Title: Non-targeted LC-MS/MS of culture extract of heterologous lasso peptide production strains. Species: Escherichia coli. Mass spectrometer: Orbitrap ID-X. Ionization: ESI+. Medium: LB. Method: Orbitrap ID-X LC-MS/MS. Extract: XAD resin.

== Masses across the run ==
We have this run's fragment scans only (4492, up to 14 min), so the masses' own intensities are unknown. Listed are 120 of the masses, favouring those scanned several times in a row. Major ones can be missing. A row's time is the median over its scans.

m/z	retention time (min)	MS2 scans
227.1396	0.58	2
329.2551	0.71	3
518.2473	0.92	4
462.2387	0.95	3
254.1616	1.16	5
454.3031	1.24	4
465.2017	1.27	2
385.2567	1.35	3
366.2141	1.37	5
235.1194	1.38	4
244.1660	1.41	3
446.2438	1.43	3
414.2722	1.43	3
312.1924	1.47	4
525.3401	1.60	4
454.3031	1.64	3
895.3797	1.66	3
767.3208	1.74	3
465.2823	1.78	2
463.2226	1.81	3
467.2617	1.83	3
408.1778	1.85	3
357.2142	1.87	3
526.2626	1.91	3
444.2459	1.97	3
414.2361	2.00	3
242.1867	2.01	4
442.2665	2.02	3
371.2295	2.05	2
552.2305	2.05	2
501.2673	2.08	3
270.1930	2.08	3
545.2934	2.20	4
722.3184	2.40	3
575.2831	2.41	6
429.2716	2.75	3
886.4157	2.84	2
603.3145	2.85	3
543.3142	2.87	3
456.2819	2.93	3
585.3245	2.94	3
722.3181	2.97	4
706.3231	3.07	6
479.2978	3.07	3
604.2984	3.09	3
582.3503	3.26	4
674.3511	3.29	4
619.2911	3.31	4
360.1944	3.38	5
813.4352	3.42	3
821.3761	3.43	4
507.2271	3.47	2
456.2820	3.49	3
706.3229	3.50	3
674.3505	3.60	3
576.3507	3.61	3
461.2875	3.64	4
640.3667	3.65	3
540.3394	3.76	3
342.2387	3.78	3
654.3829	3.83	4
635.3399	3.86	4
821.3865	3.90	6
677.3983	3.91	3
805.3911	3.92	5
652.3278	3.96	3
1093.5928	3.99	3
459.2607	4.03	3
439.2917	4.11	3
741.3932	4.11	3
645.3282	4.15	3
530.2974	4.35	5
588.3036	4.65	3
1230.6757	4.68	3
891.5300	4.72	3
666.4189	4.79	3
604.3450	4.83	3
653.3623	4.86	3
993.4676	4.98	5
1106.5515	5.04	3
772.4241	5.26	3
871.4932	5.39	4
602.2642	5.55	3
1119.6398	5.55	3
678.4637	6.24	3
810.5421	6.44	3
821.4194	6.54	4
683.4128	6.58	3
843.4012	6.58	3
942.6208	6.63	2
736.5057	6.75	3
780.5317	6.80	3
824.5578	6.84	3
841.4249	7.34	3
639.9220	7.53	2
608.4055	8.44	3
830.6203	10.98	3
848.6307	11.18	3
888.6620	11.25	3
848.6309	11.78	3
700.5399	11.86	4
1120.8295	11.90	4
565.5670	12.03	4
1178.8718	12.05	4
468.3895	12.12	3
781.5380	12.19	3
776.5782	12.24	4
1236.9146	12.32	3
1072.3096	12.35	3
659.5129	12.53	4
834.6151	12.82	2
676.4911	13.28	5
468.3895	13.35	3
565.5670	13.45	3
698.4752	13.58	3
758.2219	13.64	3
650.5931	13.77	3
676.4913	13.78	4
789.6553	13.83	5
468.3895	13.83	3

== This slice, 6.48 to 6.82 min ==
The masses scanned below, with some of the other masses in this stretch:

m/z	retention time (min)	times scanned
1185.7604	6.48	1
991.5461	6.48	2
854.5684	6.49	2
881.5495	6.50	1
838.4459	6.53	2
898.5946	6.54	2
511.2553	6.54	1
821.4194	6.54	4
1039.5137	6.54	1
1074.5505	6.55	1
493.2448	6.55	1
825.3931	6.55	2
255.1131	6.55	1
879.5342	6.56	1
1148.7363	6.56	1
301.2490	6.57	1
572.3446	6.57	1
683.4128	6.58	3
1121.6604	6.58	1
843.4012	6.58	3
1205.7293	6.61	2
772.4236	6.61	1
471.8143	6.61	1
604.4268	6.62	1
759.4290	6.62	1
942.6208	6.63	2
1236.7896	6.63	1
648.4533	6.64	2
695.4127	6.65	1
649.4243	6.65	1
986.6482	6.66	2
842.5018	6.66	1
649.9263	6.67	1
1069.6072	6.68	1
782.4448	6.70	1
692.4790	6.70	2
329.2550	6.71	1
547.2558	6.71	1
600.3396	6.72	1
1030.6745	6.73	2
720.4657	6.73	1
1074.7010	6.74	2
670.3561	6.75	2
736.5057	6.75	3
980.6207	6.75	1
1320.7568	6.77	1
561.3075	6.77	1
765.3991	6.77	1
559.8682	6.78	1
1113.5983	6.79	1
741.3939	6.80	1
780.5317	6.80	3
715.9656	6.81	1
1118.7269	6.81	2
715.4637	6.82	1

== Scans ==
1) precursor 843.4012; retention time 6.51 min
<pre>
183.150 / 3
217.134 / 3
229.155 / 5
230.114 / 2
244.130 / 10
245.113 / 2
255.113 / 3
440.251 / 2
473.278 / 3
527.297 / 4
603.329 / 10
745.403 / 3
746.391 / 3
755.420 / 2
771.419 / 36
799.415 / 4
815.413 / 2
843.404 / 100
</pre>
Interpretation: Likely formula C41H56N8O10 ([M+Na]+, ion C41H56N8NaO10+). This ion alone may not settle the call. Estimated probability 0.91.

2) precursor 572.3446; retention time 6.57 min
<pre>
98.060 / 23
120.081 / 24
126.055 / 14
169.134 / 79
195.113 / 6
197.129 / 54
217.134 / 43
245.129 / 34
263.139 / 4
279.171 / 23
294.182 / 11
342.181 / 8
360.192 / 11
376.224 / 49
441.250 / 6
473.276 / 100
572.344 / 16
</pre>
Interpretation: Assigned ions: 473.276 C25H37N4O5+, 376.224 C20H30N3O4+, 197.129 C10H17N2O2+, 169.134 C9H17N2O+. [M+H]+ of C30H45N5O6; a weak lead is CC(C)CC(NC(=O)C(Cc1ccccc1)NC(=O)C1CCCN1C(=O)C1CCCN1C(=O)C(N)C(C)C)C(=O)O or something close to it. Estimated probability 0.57. Likely class: Polypeptides.

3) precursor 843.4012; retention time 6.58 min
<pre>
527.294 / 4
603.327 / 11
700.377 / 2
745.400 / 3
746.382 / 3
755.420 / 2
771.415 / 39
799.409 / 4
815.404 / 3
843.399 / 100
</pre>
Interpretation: Assigned product ions: 815.404 C40H56N8NaO9+, 799.409 C40H56N8NaO8+, 771.415 C39H56N8NaO7+, 746.382 C37H53N7NaO8+. Tentative composition C41H56N8NaO10+. Estimated probability 0.61.

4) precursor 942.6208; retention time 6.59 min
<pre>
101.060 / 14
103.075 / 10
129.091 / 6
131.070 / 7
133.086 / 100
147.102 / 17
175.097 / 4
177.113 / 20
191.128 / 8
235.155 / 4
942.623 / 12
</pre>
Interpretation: Low-mass fragments fit 147.102 C7H15O3+, 133.086 C6H13O3+, 131.070 C6H11O3+, 103.075 C5H11O2+, 101.060 C5H9O2+. Possible markers: 133.086 (polyethylene glycol unit).

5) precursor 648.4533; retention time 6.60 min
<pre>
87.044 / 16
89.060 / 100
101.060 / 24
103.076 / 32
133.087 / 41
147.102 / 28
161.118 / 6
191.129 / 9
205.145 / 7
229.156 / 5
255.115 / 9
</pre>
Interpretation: Fragments: 147.102 C7H15O3+, 133.087 C6H13O3+, 103.076 C5H11O2+, 101.060 C5H9O2+, 89.060 C4H9O2+, 87.044 C4H7O2+. Likely formula C30H62O13 ([M+NH4]+, ion C30H66NO13+). Estimated probability 0.87. Likely class: Organooxygen compounds.

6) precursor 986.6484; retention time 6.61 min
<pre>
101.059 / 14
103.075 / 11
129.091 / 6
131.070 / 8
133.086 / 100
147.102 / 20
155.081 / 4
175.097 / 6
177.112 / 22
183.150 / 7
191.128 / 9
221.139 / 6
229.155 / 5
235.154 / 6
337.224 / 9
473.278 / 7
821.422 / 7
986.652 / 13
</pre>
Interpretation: Low-mass fragments fit 147.102 C7H15O3+, 133.086 C6H13O3+, 131.070 C6H11O3+, 103.075 C5H11O2+, 101.059 C5H9O2+. Possible markers: 133.086 (polyethylene glycol unit).

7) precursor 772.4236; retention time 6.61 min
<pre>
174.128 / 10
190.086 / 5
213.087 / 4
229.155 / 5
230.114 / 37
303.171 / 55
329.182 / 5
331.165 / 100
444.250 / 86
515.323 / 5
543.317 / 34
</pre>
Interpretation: Likely formula C38H57N7O10 ([M+H]+, ion C38H58N7O10+). Estimated probability 0.86.

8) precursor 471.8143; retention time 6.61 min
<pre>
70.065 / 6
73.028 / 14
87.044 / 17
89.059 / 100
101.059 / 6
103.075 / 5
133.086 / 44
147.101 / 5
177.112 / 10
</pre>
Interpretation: Low-mass fragments fit 133.086 C6H13O3+, 101.059 C5H9O2+, 89.059 C4H9O2+, 87.044 C4H7O2+, 73.028 C3H5O2+. Possible markers: 133.086 (polyethylene glycol unit), 89.059 (polyethylene glycol unit).

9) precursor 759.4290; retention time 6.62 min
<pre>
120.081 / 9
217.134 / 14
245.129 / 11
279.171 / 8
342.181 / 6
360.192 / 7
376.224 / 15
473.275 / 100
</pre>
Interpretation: Fragment formulas: 376.224 C20H30N3O4+, 245.129 C14H17N2O2+, 217.134 C13H17N2O+, 120.081 C8H10N+. Tentative composition C38H59N6O10+. Estimated probability 0.56.

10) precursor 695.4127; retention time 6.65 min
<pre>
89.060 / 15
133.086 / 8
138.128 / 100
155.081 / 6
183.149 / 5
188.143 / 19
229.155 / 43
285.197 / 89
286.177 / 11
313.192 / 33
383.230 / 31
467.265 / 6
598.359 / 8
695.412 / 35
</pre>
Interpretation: Low-mass fragments fit 155.081 C7H11N2O2+, 138.128 C9H16N+, 133.086 C6H13O3+, 89.060 C4H9O2+. Candidate ion formulas, none certain: C36H59N2O11+ 0.23.

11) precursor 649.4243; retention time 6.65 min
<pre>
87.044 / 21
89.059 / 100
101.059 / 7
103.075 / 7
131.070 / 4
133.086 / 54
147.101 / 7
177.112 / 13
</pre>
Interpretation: Low-mass fragments fit 147.101 C7H15O3+, 133.086 C6H13O3+, 101.059 C5H9O2+, 89.059 C4H9O2+, 87.044 C4H7O2+. Possible markers: 133.086 (polyethylene glycol unit), 89.059 (polyethylene glycol unit).

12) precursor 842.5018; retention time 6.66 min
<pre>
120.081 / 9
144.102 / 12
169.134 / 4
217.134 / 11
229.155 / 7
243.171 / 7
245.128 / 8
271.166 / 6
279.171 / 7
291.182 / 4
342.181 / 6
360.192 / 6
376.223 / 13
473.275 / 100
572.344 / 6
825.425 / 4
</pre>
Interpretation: Low-mass fragments fit 144.102 C7H14NO2+, 120.081 C8H10N+.

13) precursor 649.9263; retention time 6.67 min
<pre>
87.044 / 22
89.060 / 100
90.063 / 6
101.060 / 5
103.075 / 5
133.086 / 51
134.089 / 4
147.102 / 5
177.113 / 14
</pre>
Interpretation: Low-mass fragments fit 133.086 C6H13O3+, 101.060 C5H9O2+, 89.060 C4H9O2+, 87.044 C4H7O2+. Possible markers: 133.086 (polyethylene glycol unit), 89.060 (polyethylene glycol unit).

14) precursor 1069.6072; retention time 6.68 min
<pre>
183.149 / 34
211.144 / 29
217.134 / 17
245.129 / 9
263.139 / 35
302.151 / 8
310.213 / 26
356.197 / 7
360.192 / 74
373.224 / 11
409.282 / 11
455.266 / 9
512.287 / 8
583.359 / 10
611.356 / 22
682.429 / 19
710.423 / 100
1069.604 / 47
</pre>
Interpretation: Unassigned.

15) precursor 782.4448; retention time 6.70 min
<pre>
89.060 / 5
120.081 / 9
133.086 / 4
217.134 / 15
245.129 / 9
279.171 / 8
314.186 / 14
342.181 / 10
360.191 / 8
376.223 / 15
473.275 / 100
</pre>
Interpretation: Peaks explained: 314.186 C18H24N3O2+, 217.134 C13H17N2O+. Tentative composition C40H60N7O9+. Estimated probability 0.68.

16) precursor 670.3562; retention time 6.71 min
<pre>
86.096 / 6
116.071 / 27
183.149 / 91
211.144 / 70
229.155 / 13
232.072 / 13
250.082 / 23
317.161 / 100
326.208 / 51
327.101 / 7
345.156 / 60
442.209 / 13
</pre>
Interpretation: Low-mass fragments fit 116.071 C5H10NO2+, 86.096 C5H12N+.

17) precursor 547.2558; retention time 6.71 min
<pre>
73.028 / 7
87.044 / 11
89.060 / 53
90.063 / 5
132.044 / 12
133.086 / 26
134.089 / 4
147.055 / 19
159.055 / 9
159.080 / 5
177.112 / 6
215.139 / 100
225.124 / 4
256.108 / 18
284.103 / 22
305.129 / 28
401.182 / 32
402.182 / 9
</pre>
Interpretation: Assigned ions: 401.182 C20H25N4O5+, 305.129 C19H17N2O2+, 284.103 C15H14N3O3+, 215.139 C10H19N2O3+. Tentative composition C30H35N4O6+. Estimated probability 0.54.

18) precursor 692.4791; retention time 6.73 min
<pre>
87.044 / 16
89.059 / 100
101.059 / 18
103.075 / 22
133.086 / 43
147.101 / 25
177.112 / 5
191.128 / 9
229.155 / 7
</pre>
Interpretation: Assigned ions: 133.086 C6H13O3+, 89.059 C4H9O2+. Likely formula C32H66O14 ([M+NH4]+, ion C32H70NO14+). Estimated probability 0.81. Likely class: Organooxygen compounds.

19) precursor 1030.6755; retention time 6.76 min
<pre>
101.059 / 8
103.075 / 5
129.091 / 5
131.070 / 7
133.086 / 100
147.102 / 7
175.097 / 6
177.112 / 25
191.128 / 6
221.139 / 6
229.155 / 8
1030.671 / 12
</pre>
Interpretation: Low-mass fragments fit 147.102 C7H15O3+, 133.086 C6H13O3+, 131.070 C6H11O3+, 101.059 C5H9O2+. Possible markers: 133.086 (polyethylene glycol unit).

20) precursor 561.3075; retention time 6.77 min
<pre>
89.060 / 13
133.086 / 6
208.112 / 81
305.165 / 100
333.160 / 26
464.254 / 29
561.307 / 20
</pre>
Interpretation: Low-mass fragments fit 133.086 C6H13O3+, 89.060 C4H9O2+. Candidate ion formulas, none certain: C32H41N4O5+ 0.11.

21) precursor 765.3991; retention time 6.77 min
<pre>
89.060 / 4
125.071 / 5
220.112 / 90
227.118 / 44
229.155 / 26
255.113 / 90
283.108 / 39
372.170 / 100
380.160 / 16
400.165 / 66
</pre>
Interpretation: Fragments: 372.170 C23H22N3O2+, 255.113 C15H15N2O2+, 220.112 C16H14N+. Tentative composition C43H53N6O7+. Estimated probability 0.53.

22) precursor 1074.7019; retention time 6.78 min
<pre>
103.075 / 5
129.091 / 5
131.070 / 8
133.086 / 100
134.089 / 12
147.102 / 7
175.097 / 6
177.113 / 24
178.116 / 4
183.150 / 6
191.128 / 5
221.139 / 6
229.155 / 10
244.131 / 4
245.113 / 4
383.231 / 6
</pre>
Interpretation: Low-mass fragments fit 147.102 C7H15O3+, 133.086 C6H13O3+, 131.070 C6H11O3+, 129.091 C7H13O2+. Possible markers: 133.086 (polyethylene glycol unit).

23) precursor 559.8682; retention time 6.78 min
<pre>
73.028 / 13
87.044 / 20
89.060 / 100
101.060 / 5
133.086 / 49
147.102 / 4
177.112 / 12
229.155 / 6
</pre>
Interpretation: Low-mass fragments fit 133.086 C6H13O3+, 101.060 C5H9O2+, 89.060 C4H9O2+, 87.044 C4H7O2+, 73.028 C3H5O2+. Possible markers: 133.086 (polyethylene glycol unit), 89.060 (polyethylene glycol unit).

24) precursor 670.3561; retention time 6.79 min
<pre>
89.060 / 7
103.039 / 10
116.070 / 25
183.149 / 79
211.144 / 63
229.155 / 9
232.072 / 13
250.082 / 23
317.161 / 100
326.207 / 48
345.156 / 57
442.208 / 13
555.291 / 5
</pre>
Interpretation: Low-mass fragments fit 116.070 C5H10NO2+, 103.039 C4H7O3+, 89.060 C4H9O2+.

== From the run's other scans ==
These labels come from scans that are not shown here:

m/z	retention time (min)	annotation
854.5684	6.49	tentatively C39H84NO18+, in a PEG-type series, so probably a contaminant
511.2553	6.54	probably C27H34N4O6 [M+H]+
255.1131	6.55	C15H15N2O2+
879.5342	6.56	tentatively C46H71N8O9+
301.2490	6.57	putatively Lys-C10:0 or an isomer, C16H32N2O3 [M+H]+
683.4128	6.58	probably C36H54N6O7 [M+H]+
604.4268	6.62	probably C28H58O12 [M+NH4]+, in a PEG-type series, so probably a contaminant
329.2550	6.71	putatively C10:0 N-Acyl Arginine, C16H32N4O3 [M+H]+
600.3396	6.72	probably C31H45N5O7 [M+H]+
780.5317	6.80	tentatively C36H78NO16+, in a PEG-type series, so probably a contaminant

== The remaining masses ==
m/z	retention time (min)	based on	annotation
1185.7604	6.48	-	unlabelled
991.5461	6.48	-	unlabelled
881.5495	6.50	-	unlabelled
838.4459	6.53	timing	probably [M+NH4]+ of the molecule that gives 843.4012 (C41H56N8O10)
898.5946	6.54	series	probably an ethoxylated polymer, in a series with steps of C2H4O
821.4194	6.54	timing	probably [M+H]+ of the molecule that gives 843.4012 (C41H56N8O10)
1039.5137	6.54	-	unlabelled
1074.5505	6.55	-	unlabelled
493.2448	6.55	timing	probably [M+H-H2O]+ of the molecule that gives 511.2553 (C27H34N4O6)
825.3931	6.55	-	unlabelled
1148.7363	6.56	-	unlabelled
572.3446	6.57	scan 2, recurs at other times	tentatively CC(C)CC(NC(=O)C(Cc1ccccc1)NC(=O)C1CCCN1C(=O)C1CCCN1C(=O)C(N)C(C)C)C(=O)O or an isomer, C30H45N5O6 [M+H]+ (perhaps background, or a peak's tail)
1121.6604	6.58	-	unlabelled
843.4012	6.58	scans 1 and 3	probably C41H56N8O10 [M+Na]+
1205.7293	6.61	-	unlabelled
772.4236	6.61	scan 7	probably C38H57N7O10 [M+H]+
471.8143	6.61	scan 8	unlabelled
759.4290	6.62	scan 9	tentatively C38H59N6O10+
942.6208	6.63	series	probably an ethoxylated polymer, in a series with steps of C2H4O
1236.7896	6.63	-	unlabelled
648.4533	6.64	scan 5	probably C30H62O13 [M+NH4]+, in a PEG-type series, so probably a contaminant
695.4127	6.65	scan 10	unlabelled
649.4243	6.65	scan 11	unlabelled
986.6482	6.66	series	probably an ethoxylated polymer, in a series with steps of C2H4O
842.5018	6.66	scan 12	unlabelled
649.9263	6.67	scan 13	unlabelled
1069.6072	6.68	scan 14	unlabelled
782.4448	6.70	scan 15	tentatively C40H60N7O9+
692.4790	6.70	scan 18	probably C32H66O14 [M+NH4]+, in a PEG-type series, so probably a contaminant
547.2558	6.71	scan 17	tentatively C30H35N4O6+
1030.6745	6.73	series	probably an ethoxylated polymer, in a series with steps of C2H4O
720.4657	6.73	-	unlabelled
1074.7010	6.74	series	probably an ethoxylated polymer, in a series with steps of C2H4O
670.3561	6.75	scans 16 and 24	unlabelled
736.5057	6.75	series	probably an ethoxylated polymer, in a series with steps of C2H4O
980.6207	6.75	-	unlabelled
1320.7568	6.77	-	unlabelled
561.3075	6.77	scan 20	unlabelled
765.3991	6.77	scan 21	tentatively C43H53N6O7+
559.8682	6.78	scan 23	unlabelled
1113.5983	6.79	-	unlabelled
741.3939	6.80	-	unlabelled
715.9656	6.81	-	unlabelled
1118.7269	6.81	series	probably an ethoxylated polymer, in a series with steps of C2H4O
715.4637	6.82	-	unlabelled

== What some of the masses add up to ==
- At 6.54 min, 2 masses probably come from one molecule, C27H34N4O6: 511.2553 [M+H]+ and 493.2448 [M+H-H2O]+.
- At 6.58 min, 3 masses probably come from one molecule, C41H56N8O10: 843.4012 [M+Na]+, 821.4194 [M+H]+ and 838.4459 [M+NH4]+.